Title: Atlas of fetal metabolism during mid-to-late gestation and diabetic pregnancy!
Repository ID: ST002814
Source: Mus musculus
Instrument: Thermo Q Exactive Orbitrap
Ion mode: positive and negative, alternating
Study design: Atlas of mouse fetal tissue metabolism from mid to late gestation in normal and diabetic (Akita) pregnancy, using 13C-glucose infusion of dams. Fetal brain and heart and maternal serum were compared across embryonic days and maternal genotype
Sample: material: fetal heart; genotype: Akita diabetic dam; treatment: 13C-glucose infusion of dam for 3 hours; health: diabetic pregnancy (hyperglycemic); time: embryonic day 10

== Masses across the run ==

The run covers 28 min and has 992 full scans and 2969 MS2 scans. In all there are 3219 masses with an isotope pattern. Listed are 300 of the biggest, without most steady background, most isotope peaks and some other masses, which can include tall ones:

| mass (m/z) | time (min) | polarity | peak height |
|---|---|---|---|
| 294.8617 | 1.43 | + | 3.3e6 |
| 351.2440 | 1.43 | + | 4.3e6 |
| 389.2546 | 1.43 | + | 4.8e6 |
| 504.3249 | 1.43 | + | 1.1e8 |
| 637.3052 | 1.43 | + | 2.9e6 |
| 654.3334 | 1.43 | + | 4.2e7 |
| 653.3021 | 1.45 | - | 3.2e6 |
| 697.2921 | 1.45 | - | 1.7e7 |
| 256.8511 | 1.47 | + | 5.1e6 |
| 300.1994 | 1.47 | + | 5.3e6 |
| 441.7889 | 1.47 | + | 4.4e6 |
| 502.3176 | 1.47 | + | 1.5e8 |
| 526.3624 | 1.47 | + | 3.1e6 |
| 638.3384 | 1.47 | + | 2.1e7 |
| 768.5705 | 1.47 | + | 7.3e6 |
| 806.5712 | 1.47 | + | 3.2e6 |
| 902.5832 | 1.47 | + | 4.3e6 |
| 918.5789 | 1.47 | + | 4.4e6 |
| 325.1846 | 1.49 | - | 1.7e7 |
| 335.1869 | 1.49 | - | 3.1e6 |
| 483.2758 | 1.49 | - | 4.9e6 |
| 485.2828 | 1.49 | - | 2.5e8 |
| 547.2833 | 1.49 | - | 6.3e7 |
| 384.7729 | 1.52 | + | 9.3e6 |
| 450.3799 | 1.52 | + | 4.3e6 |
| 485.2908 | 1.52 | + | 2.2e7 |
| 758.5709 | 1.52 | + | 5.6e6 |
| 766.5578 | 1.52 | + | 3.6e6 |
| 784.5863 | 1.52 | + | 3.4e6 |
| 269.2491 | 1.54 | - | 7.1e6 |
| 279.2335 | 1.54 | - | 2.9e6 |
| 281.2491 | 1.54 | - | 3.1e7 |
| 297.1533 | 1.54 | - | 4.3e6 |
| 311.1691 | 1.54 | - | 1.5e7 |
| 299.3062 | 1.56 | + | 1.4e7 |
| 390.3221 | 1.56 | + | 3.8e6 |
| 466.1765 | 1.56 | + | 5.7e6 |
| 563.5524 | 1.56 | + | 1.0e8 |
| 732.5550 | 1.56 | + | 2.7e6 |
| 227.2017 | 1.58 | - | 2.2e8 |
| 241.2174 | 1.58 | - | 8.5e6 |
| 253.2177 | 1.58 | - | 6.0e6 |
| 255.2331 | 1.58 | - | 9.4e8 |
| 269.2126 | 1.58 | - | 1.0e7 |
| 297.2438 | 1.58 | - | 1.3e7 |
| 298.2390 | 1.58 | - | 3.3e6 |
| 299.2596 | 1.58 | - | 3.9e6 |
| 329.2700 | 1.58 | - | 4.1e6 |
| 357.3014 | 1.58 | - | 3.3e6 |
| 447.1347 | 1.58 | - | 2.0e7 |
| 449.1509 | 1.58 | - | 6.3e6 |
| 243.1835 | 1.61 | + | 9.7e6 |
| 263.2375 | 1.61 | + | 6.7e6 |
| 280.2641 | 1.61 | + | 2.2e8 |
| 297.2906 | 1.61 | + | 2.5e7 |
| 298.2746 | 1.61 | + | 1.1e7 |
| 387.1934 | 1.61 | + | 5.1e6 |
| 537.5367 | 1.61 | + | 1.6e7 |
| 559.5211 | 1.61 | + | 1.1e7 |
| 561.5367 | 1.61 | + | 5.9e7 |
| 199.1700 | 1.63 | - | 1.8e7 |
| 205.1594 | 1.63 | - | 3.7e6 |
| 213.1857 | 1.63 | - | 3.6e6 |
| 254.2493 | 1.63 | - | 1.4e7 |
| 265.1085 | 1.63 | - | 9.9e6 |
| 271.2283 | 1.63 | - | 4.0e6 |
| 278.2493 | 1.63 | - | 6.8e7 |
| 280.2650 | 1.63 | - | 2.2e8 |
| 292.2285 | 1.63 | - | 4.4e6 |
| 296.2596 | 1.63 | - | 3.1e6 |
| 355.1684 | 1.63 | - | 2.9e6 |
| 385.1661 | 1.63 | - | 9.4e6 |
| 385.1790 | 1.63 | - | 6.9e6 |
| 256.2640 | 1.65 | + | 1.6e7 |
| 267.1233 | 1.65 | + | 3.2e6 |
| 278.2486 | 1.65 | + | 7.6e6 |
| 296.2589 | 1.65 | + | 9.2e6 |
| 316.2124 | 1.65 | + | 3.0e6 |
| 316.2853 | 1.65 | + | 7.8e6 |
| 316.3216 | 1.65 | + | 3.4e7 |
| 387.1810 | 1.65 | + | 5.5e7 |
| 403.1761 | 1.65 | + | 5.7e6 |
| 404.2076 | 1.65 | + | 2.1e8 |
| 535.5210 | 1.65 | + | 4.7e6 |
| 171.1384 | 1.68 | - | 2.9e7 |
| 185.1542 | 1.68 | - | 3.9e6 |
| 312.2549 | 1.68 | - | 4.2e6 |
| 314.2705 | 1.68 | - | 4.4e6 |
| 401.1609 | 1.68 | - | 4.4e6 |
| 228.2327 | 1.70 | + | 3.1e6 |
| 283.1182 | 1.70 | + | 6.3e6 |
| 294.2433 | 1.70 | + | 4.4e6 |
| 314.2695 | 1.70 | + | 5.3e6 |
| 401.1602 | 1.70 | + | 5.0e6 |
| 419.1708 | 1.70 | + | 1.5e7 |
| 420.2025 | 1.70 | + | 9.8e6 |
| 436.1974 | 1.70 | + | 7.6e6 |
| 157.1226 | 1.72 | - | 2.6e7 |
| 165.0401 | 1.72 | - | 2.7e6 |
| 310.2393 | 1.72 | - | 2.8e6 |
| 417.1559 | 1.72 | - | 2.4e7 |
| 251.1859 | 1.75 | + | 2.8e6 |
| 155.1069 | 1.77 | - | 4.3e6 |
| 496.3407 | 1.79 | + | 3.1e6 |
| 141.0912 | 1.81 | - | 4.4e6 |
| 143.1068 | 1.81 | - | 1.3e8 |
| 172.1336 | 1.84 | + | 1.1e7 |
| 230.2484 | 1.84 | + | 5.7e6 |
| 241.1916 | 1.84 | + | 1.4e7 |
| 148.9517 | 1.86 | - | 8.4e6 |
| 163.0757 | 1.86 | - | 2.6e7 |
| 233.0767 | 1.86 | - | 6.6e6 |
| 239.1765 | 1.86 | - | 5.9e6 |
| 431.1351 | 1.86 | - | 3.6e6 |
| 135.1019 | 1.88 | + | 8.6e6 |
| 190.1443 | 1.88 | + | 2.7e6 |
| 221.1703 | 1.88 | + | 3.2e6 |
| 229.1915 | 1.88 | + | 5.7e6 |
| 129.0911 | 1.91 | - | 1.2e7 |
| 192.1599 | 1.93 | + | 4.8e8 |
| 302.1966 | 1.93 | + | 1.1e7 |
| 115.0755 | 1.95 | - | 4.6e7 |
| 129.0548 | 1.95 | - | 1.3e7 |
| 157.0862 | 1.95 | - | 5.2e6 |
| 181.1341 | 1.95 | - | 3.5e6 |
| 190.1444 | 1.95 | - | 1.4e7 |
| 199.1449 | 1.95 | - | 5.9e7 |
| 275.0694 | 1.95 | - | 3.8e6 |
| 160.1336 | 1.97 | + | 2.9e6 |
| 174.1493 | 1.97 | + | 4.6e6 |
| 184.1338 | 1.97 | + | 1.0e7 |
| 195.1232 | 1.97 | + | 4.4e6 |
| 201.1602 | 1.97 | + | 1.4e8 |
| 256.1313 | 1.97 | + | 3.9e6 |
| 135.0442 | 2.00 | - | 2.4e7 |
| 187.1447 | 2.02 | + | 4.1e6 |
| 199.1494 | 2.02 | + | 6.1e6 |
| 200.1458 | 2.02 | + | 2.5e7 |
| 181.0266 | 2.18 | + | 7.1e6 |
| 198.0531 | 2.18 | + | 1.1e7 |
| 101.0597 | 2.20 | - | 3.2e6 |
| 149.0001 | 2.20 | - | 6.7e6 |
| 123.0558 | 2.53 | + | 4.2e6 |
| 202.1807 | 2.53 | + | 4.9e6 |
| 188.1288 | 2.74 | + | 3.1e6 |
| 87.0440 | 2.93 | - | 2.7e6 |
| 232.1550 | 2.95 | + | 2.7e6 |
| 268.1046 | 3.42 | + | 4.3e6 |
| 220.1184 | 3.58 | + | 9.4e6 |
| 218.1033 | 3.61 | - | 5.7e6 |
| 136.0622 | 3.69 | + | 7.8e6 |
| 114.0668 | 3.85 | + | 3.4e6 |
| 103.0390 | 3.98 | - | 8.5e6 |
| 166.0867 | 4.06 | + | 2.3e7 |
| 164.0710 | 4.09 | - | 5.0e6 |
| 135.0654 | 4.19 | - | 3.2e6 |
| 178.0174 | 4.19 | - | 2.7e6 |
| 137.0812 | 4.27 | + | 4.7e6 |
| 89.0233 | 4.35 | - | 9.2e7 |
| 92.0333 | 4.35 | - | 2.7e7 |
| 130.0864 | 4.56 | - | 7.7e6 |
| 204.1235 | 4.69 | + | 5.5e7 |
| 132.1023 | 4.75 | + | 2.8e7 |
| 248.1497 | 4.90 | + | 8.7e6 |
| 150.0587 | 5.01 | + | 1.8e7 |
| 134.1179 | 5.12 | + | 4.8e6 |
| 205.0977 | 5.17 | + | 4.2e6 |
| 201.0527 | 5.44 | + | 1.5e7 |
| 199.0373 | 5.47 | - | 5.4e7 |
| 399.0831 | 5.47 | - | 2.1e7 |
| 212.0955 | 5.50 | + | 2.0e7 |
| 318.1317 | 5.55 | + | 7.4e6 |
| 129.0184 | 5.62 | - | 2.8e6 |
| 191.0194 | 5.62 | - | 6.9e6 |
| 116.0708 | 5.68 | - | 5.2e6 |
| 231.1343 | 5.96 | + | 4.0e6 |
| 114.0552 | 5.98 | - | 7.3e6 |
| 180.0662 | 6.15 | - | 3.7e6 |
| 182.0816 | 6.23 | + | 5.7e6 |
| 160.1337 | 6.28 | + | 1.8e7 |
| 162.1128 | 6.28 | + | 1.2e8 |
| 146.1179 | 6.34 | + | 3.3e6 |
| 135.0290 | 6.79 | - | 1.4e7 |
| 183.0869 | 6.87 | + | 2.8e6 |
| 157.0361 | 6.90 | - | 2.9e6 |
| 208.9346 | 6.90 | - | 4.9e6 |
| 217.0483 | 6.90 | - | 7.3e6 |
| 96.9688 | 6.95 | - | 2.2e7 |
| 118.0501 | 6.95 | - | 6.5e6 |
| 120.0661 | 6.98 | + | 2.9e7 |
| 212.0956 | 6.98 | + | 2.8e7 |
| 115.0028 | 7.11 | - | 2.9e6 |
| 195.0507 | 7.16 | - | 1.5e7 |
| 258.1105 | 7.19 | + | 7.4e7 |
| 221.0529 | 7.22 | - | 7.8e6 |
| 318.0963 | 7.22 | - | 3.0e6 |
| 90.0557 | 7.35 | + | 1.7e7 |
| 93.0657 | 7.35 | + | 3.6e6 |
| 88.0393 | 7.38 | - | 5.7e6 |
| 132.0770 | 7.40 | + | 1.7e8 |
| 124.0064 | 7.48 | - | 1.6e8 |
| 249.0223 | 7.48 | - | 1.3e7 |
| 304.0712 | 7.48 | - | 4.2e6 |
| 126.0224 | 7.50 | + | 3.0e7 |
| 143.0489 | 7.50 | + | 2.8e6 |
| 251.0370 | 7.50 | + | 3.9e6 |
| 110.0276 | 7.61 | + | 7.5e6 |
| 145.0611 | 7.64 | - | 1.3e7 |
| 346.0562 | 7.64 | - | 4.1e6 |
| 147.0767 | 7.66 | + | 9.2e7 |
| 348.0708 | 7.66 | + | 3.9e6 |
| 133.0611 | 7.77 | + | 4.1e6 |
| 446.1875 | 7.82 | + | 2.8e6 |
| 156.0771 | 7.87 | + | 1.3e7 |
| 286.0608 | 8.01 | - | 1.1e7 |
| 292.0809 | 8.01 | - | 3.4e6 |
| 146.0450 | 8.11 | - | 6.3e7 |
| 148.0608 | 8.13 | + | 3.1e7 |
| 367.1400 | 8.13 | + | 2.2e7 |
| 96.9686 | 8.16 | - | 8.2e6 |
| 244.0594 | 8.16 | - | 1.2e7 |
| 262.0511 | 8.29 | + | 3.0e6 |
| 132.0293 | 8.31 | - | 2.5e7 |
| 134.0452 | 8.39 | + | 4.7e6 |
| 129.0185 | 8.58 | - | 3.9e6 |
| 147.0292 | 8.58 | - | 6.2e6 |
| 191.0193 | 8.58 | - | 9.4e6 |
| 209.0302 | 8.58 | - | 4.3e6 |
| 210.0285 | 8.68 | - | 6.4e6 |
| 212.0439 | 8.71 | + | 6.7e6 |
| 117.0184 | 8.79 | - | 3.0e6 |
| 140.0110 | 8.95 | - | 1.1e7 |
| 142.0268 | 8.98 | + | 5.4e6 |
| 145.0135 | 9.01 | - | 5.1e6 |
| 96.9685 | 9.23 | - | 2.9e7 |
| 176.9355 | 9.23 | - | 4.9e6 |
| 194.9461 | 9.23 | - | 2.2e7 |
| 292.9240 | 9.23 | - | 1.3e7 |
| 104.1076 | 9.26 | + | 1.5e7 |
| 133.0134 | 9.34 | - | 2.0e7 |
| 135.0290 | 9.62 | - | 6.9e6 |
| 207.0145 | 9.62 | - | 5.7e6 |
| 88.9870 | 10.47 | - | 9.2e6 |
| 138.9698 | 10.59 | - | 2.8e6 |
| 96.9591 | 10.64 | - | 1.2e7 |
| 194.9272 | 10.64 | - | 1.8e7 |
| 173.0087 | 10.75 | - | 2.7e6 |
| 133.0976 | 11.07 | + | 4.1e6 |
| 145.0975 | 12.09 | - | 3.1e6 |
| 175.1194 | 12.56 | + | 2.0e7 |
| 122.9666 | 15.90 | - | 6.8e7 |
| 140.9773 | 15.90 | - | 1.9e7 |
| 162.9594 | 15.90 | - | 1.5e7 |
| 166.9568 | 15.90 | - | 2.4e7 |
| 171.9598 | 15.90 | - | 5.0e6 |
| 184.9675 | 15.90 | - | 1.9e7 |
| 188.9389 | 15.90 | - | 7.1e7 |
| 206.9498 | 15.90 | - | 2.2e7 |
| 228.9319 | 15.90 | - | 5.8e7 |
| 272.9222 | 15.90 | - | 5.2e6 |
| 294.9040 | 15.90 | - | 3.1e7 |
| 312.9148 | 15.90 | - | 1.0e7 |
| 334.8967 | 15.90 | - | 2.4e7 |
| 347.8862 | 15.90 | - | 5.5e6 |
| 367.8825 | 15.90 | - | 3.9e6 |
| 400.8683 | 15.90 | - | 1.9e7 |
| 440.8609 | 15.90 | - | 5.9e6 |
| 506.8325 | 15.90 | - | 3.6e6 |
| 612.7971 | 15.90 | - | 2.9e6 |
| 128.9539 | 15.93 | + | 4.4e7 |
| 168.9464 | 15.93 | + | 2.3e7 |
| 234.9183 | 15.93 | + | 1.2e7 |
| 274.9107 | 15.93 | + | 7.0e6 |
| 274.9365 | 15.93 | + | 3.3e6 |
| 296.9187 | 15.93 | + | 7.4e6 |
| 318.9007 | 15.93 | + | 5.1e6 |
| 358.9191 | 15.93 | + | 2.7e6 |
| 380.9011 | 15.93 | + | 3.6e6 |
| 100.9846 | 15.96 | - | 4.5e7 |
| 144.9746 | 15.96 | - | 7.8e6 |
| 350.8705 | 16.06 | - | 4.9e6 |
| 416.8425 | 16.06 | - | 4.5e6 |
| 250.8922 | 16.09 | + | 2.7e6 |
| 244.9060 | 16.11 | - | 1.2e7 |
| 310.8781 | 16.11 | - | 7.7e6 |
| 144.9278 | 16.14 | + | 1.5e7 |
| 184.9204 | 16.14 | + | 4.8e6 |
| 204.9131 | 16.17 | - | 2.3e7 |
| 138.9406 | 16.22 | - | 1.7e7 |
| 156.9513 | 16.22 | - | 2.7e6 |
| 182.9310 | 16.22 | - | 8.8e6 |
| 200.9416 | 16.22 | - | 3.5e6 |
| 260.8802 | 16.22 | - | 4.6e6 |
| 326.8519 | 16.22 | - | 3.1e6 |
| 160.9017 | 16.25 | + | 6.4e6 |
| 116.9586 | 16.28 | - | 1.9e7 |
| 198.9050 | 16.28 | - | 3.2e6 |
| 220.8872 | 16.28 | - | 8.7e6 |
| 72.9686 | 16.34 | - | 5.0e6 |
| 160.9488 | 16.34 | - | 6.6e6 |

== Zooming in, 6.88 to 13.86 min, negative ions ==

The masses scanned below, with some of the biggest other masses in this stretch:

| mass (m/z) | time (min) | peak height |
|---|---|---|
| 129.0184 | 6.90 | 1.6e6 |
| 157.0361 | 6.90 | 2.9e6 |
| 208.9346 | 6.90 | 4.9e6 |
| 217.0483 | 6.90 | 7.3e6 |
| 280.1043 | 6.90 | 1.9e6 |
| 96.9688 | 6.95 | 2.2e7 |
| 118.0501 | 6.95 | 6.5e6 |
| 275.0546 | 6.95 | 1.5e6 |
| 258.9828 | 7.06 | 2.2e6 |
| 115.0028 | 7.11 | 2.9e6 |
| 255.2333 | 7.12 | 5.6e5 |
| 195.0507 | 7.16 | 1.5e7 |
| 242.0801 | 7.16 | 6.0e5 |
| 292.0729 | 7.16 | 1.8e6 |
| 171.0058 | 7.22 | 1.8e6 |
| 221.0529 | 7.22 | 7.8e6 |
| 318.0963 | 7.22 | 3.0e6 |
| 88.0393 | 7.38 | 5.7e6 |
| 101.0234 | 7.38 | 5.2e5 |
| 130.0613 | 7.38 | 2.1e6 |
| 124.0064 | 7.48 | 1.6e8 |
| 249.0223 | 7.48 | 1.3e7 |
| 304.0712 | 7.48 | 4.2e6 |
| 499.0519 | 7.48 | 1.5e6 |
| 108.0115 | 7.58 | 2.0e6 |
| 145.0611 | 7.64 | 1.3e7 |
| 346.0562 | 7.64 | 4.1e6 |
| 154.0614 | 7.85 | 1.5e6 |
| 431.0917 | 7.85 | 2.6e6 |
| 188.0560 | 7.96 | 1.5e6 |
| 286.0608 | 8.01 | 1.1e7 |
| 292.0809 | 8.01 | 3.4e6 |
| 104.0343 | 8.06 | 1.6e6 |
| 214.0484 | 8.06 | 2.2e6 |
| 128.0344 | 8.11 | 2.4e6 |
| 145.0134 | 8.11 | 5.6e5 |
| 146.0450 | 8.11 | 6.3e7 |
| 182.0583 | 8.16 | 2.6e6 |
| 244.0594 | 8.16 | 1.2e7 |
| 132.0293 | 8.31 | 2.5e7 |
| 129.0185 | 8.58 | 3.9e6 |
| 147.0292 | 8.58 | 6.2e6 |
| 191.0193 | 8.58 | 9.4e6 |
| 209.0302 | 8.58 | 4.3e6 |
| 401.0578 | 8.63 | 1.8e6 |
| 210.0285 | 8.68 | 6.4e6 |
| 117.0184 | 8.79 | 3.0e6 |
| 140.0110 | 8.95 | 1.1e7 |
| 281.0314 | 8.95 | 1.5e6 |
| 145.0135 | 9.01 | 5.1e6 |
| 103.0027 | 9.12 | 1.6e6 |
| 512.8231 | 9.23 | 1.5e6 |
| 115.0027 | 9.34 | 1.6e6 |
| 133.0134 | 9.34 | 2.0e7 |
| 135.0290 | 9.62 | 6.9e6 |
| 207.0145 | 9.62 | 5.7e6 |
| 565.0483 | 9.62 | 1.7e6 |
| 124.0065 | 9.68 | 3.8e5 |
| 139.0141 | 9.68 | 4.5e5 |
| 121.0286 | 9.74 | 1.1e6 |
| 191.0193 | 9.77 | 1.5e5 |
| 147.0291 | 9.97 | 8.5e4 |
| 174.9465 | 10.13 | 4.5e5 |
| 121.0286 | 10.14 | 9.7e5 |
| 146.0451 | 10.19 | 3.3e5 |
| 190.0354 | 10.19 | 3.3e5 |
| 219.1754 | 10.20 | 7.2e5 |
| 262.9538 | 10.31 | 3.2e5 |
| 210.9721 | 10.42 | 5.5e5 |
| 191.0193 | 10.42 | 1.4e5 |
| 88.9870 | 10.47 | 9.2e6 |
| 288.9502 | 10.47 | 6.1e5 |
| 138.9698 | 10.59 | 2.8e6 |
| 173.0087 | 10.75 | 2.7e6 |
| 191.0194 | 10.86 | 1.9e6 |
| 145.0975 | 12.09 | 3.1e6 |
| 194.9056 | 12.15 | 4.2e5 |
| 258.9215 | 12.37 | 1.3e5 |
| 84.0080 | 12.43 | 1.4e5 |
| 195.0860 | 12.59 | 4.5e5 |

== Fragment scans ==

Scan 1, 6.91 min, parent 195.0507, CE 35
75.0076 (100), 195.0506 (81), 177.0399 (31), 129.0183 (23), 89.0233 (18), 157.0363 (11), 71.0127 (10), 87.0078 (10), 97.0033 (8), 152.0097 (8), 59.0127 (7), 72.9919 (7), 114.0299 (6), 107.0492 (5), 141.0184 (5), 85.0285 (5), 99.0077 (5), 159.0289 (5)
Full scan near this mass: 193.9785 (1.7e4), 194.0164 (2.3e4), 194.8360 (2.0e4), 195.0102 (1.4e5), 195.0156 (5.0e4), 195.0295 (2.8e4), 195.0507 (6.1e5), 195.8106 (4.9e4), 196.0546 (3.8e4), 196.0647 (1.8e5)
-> The ion is C6H11O7-. A better scan would help confirm this.

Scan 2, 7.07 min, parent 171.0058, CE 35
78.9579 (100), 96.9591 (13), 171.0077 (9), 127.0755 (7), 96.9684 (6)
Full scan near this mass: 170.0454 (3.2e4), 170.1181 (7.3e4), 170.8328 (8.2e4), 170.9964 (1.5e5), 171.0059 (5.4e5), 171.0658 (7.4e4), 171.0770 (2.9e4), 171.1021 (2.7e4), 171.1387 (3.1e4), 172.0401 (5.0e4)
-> Ion C3H8O6P-, likely [M-H]- of C3H9O6P; structure open.

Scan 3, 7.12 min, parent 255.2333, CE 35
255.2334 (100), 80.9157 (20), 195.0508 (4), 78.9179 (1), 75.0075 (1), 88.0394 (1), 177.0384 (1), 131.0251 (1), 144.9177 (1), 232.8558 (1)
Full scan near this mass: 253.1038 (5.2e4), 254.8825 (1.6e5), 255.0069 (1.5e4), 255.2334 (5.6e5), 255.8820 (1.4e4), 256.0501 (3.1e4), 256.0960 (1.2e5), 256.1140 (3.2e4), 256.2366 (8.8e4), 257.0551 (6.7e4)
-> Ion C16H31O2-, likely [M-H]- of C16H32O2; structure open.

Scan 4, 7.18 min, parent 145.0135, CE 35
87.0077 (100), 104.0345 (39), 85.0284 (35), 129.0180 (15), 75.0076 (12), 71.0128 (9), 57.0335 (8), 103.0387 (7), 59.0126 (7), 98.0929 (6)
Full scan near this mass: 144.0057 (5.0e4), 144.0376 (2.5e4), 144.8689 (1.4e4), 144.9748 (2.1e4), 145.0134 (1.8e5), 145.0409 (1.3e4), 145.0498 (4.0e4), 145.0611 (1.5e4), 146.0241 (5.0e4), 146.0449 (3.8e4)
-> Best ion formula, uncertain: C5H5O5-.

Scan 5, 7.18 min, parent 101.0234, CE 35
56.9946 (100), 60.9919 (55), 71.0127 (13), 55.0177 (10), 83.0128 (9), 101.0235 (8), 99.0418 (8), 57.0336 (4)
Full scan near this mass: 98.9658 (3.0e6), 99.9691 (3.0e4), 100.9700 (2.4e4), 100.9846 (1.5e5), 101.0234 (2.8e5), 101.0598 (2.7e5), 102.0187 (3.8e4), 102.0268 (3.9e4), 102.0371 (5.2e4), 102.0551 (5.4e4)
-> Unassigned. The spectrum may be mixed.

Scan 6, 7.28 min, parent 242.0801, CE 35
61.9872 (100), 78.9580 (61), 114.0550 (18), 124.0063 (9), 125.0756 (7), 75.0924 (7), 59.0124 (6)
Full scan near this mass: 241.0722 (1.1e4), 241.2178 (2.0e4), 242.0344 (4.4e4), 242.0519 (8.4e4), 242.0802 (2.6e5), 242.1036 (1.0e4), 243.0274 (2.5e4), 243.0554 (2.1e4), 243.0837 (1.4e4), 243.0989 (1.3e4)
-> The ion is C7H17NO6P-. A better scan would help confirm this.

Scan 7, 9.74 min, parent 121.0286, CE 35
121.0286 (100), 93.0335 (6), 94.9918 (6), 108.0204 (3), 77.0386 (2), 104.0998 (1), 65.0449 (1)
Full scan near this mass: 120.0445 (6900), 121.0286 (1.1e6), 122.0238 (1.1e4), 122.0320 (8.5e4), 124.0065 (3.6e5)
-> Losses from the precursor: CO to 93.0335, CO2 to 77.0386. Low-mass fragments fit 108.0204 C4H2N3O-.

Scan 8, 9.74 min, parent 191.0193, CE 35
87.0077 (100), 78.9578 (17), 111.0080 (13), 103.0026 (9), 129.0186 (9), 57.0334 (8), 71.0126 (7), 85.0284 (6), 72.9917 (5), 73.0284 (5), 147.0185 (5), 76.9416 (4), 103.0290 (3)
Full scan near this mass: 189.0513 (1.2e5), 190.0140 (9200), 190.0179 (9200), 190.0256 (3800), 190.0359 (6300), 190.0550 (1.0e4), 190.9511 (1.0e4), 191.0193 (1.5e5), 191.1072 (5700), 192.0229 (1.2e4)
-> [M-H]- of C6H8O7; best candidate, uncertain: Citric acid, O=C(O)CC(O)(CC(=O)O)C(=O)O.

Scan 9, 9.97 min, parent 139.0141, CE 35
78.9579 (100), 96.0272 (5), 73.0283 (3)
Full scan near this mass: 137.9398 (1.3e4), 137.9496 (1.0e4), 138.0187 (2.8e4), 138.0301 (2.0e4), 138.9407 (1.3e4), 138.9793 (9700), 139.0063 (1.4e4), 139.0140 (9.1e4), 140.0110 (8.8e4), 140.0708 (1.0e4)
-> Reads as inorganic or metal-containing ion. Estimated probability 0.80.

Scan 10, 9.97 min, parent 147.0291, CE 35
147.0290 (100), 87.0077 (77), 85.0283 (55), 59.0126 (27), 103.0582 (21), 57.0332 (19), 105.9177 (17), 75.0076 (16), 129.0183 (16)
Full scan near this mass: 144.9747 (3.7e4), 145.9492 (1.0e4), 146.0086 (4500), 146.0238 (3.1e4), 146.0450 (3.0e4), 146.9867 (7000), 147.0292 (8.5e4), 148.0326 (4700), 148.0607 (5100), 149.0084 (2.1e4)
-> Losses from the precursor: H2O to 129.0183, C2H4O2 to 87.0077.

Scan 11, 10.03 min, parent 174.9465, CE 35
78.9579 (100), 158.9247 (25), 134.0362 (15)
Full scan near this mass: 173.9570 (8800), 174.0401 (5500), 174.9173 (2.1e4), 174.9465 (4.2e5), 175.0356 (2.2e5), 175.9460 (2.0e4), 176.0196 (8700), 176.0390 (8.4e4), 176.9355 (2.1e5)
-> Reads as inorganic or metal-containing ion. A better scan would help confirm this. Estimated probability 0.78.

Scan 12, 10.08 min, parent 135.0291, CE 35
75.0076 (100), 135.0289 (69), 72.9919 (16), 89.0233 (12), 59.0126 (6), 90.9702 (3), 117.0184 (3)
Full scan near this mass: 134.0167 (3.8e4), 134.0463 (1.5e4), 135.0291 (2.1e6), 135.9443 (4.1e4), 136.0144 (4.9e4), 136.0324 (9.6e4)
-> Losses from the precursor: CH2O2 to 89.0233, C2H4O2 to 75.0076.

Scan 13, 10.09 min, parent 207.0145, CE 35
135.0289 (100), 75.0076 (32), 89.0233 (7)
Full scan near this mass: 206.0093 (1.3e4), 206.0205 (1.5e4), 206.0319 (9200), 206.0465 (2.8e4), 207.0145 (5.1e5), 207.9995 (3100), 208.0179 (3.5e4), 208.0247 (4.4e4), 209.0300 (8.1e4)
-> Best ion formula, uncertain: C6H7O8-. A better scan would help confirm this.

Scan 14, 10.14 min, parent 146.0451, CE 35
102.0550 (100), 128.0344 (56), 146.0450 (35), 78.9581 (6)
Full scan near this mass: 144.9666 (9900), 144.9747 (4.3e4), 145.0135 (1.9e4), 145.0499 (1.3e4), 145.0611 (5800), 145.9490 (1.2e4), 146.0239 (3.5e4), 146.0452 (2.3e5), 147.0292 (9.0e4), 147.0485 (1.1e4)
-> Losses from the precursor: H2O to 128.0344, CO2 to 102.0550.

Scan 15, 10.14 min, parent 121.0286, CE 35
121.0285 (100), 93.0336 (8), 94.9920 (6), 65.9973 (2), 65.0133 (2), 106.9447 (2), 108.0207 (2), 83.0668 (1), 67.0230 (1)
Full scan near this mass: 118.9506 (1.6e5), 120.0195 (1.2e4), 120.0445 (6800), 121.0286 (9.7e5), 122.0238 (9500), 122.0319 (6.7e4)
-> Losses from the precursor: CO to 93.0336. Low-mass fragments fit 108.0207 C4H2N3O-.

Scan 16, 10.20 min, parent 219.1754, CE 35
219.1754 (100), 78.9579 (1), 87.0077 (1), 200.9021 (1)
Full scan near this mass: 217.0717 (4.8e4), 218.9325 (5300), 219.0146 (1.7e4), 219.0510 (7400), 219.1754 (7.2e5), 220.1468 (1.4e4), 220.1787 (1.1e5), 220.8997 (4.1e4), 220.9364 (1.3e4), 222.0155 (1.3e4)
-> Best ion formula, uncertain: C15H23O-.

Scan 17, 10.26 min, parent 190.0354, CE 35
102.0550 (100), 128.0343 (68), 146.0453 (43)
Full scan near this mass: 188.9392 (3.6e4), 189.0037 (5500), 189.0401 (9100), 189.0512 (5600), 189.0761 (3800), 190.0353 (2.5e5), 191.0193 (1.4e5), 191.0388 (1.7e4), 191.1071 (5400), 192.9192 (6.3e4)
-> Best ion formula, uncertain: C6H8NO6-. This spectrum alone may not be enough to confirm it.

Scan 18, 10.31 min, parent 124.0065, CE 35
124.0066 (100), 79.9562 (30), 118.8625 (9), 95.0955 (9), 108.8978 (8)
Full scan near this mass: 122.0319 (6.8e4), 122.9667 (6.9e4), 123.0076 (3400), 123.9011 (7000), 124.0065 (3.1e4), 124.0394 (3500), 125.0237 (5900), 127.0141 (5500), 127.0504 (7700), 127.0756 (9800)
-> Reads as inorganic or metal-containing ion. Estimated probability 0.65.

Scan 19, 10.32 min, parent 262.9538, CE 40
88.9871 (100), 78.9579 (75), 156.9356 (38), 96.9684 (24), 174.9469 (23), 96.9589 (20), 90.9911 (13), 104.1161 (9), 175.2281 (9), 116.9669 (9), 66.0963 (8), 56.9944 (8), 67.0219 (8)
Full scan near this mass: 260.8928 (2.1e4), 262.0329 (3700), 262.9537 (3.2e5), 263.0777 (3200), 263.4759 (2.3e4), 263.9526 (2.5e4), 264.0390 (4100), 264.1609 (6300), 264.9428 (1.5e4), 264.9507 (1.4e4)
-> Reads as inorganic or metal-containing ion. Estimated probability 0.80.

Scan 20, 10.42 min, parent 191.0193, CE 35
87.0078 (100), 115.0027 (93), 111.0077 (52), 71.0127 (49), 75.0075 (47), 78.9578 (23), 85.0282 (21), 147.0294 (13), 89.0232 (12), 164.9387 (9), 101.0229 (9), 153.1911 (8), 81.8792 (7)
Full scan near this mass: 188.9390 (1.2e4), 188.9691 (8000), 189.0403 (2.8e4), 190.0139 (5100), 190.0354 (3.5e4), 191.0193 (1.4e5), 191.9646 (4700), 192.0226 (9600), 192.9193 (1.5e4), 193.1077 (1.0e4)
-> The ion is C6H7O7-. A better scan would help confirm this.

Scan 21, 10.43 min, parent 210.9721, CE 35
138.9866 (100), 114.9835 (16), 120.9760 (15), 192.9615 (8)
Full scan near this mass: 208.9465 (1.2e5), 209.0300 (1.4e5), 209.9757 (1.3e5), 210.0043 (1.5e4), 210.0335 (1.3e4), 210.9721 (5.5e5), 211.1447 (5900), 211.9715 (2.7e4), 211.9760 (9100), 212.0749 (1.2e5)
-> Reads as inorganic or metal-containing ion. Estimated probability 0.80.

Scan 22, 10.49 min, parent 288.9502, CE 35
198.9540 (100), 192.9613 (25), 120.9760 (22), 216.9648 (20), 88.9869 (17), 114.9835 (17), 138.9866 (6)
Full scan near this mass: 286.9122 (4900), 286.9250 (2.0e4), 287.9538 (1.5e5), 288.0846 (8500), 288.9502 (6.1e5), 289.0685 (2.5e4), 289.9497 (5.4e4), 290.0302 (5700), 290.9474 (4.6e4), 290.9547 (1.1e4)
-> Reads as inorganic or metal-containing ion. Estimated probability 0.80.

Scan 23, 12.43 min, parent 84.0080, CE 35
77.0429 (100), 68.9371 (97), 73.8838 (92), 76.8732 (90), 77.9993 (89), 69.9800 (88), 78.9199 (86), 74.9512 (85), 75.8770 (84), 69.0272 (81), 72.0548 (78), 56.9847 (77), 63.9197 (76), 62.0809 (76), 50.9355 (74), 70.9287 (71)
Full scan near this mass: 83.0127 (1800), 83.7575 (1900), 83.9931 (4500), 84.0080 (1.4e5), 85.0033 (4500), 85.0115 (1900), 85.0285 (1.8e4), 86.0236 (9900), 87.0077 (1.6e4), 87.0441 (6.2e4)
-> Reads as inorganic or metal-containing ion. Estimated probability 0.65.

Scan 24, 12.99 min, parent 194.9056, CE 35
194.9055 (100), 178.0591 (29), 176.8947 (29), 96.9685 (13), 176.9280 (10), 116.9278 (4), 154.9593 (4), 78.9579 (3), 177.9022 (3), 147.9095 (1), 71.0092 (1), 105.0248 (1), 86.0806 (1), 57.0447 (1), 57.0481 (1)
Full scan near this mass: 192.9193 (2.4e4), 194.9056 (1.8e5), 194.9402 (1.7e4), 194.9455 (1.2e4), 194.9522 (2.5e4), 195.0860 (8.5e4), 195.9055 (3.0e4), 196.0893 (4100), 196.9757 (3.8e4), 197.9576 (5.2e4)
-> Reads as inorganic or metal-containing ion. A better scan would help confirm this. Estimated probability 0.78.

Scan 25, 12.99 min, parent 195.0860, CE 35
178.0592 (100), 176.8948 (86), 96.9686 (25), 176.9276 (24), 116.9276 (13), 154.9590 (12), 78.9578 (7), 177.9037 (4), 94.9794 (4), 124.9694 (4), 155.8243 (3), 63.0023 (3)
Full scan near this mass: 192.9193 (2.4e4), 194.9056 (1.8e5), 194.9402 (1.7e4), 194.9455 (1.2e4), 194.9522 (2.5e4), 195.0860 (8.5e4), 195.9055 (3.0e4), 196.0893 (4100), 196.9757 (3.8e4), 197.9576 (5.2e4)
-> Best ion formula, uncertain: C6H12N4NaO2-. This ion alone may not settle the call. The spectrum may be mixed.

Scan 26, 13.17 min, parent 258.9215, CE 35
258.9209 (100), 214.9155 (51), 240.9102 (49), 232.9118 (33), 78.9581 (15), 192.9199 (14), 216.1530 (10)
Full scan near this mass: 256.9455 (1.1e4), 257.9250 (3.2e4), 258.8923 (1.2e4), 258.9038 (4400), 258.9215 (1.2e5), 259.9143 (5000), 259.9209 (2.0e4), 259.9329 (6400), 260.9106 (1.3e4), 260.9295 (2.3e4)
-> Reads as inorganic or metal-containing ion. Estimated probability 0.80.

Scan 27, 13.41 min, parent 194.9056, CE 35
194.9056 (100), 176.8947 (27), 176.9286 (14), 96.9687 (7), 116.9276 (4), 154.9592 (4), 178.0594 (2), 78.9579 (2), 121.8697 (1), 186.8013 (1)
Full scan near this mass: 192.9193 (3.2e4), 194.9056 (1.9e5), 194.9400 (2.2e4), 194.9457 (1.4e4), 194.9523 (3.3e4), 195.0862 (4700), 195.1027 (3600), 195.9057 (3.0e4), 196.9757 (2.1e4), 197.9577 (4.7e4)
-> Reads as inorganic or metal-containing ion. Estimated probability 0.80.

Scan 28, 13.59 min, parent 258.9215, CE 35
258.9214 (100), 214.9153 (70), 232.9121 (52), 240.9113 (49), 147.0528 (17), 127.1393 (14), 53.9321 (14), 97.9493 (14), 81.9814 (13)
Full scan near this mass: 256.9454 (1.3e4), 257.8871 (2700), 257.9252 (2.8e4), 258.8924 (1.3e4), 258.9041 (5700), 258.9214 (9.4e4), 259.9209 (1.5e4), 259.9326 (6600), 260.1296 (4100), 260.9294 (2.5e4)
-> Reads as inorganic or metal-containing ion. Estimated probability 0.80.

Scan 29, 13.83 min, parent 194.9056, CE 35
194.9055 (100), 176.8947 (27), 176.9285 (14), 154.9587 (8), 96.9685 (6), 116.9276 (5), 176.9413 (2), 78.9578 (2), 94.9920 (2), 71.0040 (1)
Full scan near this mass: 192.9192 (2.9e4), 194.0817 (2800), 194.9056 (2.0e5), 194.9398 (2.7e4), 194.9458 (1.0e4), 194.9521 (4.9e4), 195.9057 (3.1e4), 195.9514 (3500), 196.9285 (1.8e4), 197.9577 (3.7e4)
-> Reads as inorganic or metal-containing ion. Estimated probability 0.80.

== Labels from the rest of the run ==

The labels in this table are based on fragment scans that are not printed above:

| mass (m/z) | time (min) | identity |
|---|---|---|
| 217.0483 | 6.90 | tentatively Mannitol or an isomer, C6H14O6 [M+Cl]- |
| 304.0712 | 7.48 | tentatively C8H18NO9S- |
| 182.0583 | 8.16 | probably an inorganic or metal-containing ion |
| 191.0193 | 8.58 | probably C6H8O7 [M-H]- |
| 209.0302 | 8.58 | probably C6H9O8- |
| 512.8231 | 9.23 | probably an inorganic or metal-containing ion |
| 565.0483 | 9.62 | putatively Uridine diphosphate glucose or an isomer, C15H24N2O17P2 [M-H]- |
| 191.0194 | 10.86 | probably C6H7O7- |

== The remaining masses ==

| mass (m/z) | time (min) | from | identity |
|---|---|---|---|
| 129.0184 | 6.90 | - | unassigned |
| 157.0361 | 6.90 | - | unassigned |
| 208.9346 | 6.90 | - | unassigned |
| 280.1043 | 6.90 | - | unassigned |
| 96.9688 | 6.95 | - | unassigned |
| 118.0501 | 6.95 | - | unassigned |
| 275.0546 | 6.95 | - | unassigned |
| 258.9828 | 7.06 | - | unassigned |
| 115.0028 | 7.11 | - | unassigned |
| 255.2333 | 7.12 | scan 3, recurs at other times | probably C16H32O2 [M-H]- (perhaps background, or a peak's tail) |
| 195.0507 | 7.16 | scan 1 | probably C6H11O7- |
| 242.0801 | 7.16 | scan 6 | probably C7H17NO6P- |
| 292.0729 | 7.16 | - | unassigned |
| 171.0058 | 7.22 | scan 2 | probably C3H9O6P [M-H]- |
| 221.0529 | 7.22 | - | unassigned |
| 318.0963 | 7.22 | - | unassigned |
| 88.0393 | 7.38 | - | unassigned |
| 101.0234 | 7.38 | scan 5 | unassigned |
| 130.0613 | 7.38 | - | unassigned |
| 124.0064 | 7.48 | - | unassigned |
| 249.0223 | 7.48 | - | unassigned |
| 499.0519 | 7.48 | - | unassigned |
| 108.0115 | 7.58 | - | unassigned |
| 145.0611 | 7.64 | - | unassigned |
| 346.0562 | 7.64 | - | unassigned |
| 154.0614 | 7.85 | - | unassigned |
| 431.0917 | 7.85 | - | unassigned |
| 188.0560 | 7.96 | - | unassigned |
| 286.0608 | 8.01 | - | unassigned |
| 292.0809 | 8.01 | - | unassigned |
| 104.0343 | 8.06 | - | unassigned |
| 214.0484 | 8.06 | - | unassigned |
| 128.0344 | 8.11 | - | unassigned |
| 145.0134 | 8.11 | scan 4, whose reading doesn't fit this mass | unassigned |
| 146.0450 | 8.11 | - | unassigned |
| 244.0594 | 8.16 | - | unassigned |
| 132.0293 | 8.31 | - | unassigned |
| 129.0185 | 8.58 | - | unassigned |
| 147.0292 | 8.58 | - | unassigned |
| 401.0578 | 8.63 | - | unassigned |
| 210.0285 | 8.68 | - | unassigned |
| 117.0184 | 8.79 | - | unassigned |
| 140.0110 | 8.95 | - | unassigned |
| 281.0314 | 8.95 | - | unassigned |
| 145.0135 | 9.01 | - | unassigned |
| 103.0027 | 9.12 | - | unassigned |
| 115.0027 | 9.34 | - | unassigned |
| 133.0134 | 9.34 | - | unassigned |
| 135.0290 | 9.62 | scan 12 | unassigned |
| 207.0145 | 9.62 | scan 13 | tentatively C6H7O8- |
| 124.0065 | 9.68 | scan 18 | probably an inorganic or metal-containing ion |
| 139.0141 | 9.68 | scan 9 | probably an inorganic or metal-containing ion |
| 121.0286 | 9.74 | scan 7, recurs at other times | unassigned (perhaps background, or a peak's tail) |
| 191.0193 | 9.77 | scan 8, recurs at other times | tentatively Citric acid, C6H8O7 [M-H]- (perhaps background, or a peak's tail) |
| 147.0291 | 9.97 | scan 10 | unassigned |
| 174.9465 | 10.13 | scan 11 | probably an inorganic or metal-containing ion |
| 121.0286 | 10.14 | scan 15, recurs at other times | unassigned (perhaps background, or a peak's tail) |
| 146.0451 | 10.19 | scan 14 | unassigned |
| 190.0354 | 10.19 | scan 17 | tentatively C6H8NO6- |
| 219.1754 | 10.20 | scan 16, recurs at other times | tentatively C15H23O- (perhaps background, or a peak's tail) |
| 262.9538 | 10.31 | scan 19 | probably an inorganic or metal-containing ion |
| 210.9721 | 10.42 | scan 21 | probably an inorganic or metal-containing ion |
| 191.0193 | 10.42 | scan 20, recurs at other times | probably C6H7O7- (perhaps background, or a peak's tail) |
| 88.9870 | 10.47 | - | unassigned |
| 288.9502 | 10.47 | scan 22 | probably an inorganic or metal-containing ion |
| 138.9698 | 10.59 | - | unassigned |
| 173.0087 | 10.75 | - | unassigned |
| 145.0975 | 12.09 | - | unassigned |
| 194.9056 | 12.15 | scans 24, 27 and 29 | probably an inorganic or metal-containing ion |
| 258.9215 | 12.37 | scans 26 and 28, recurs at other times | probably an inorganic or metal-containing ion (perhaps background, or a peak's tail) |
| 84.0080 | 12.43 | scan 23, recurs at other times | probably an inorganic or metal-containing ion (perhaps background, or a peak's tail) |
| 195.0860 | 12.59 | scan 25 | tentatively C6H12N4NaO2- (the spectrum may be mixed) |